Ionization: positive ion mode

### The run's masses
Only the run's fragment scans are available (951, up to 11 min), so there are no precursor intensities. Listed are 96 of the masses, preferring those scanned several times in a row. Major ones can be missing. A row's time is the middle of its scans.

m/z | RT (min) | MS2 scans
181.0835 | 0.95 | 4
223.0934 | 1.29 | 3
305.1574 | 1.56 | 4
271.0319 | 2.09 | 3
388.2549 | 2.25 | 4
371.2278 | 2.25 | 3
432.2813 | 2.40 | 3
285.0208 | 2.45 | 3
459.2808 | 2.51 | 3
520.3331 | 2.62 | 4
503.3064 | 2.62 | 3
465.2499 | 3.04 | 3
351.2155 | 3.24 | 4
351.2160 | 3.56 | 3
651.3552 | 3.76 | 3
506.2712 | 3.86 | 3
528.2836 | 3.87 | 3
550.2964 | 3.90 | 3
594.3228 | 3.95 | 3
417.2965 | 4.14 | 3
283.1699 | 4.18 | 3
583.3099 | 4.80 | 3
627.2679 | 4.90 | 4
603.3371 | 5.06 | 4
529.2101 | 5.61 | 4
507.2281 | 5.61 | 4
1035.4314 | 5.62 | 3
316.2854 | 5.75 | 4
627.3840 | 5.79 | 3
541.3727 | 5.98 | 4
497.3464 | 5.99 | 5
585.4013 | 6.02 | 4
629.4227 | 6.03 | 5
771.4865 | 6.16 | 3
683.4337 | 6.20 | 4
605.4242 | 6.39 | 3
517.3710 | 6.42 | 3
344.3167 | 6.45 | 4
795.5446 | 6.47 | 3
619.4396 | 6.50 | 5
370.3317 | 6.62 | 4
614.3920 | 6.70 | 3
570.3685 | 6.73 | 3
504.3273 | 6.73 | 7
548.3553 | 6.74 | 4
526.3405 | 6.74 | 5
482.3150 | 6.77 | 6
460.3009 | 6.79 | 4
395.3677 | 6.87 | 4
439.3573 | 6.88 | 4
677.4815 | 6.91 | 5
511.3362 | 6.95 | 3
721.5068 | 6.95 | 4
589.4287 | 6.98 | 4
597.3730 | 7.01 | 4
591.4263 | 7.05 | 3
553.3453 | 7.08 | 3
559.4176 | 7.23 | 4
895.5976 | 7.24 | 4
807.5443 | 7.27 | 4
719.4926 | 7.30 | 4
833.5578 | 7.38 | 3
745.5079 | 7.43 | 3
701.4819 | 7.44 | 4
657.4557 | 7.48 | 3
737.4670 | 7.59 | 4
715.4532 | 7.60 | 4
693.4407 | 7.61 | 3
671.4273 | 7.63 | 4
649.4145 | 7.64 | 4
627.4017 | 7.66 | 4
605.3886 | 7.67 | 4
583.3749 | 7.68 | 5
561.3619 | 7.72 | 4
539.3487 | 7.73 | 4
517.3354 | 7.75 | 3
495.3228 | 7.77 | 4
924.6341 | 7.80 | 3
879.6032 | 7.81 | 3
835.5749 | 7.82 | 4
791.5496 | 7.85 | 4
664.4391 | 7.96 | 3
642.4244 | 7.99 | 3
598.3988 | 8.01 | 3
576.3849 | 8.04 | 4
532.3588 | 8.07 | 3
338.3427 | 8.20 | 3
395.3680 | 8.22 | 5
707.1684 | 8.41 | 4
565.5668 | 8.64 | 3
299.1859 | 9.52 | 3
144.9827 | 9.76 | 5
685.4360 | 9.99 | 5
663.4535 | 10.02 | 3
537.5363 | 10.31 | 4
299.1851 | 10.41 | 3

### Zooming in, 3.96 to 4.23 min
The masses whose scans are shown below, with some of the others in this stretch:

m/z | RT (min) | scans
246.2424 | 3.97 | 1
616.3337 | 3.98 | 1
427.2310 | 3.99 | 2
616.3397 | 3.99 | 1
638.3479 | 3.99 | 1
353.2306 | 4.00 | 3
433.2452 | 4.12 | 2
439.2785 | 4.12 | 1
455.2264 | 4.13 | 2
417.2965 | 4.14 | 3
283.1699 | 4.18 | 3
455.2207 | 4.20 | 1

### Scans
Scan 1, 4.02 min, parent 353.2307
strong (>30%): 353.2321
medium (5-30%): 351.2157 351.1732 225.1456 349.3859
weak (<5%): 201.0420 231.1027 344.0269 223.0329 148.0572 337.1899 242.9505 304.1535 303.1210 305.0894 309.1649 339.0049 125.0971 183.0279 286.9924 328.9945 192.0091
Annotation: Ion formula probably C20H33O5+. This scan alone may not settle the call.

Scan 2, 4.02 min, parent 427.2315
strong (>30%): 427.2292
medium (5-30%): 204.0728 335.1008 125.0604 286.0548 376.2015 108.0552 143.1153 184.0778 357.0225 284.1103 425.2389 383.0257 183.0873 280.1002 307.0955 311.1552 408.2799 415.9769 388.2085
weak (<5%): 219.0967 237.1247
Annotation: Ion formula probably C20H36NaO8+. This scan alone may not settle the call.

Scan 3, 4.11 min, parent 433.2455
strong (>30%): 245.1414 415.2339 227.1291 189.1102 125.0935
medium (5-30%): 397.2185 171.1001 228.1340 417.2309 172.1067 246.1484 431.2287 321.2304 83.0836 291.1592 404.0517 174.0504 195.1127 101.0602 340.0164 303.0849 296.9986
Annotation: Mass differences fit H2O to 415.2339. Fragments with one fitting formula: 101.0602 C5H9O2+.

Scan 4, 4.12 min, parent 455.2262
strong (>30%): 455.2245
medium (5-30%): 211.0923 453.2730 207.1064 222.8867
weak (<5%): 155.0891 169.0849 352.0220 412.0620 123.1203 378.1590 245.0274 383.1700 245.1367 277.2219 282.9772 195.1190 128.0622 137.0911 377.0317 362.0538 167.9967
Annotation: Ion formula probably C21H36NaO9+. This scan alone may not settle the call.

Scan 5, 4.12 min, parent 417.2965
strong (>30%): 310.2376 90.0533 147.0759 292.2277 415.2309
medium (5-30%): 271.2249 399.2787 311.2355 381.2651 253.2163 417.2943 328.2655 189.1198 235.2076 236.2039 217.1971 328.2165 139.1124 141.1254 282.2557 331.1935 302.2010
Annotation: Fragments with one fitting formula: 147.0759 C5H11N2O3+.

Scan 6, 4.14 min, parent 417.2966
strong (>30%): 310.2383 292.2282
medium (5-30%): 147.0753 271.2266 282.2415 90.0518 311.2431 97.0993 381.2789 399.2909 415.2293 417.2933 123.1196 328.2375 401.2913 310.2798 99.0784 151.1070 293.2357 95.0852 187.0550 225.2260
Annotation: Fragments with one fitting formula: 151.1070 C5H15N2O3+, 95.0852 C7H11+.

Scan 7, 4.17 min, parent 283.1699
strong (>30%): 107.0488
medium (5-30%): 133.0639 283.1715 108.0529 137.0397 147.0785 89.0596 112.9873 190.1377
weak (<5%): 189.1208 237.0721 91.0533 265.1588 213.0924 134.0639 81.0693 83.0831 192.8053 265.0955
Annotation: Ion formula C19H23O2+; adduct and structure open. This scan alone may not settle the call. (p = 0.96).
Peak formulas, by exact mass:
- 107.0488 = C7H7O+
- 133.0639 = C9H9O+
- 283.1715 = precursor

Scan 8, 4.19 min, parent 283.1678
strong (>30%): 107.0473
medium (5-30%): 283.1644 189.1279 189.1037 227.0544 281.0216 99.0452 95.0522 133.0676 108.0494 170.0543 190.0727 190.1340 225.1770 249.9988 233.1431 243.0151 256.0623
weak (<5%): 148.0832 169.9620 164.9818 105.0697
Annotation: Ion formula probably C19H23O2+. This scan alone may not settle the call. Much of the strong signal is not assigned to this ion.

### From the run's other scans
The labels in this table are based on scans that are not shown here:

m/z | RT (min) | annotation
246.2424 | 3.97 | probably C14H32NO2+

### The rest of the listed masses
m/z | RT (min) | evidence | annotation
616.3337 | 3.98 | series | likely a PEG-type polymer or detergent, one of a series 44.026 Da apart in neutral mass
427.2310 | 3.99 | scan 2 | tentatively C20H36NaO8+
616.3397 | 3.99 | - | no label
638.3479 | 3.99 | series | likely a PEG-type polymer or detergent, one of a series 44.026 Da apart in neutral mass
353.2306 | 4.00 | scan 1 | tentatively C20H33O5+
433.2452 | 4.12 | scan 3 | no label
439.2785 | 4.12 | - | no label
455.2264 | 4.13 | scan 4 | tentatively C21H36NaO9+
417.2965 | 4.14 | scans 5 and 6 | no label
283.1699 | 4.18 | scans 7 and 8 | probably C19H23O2+
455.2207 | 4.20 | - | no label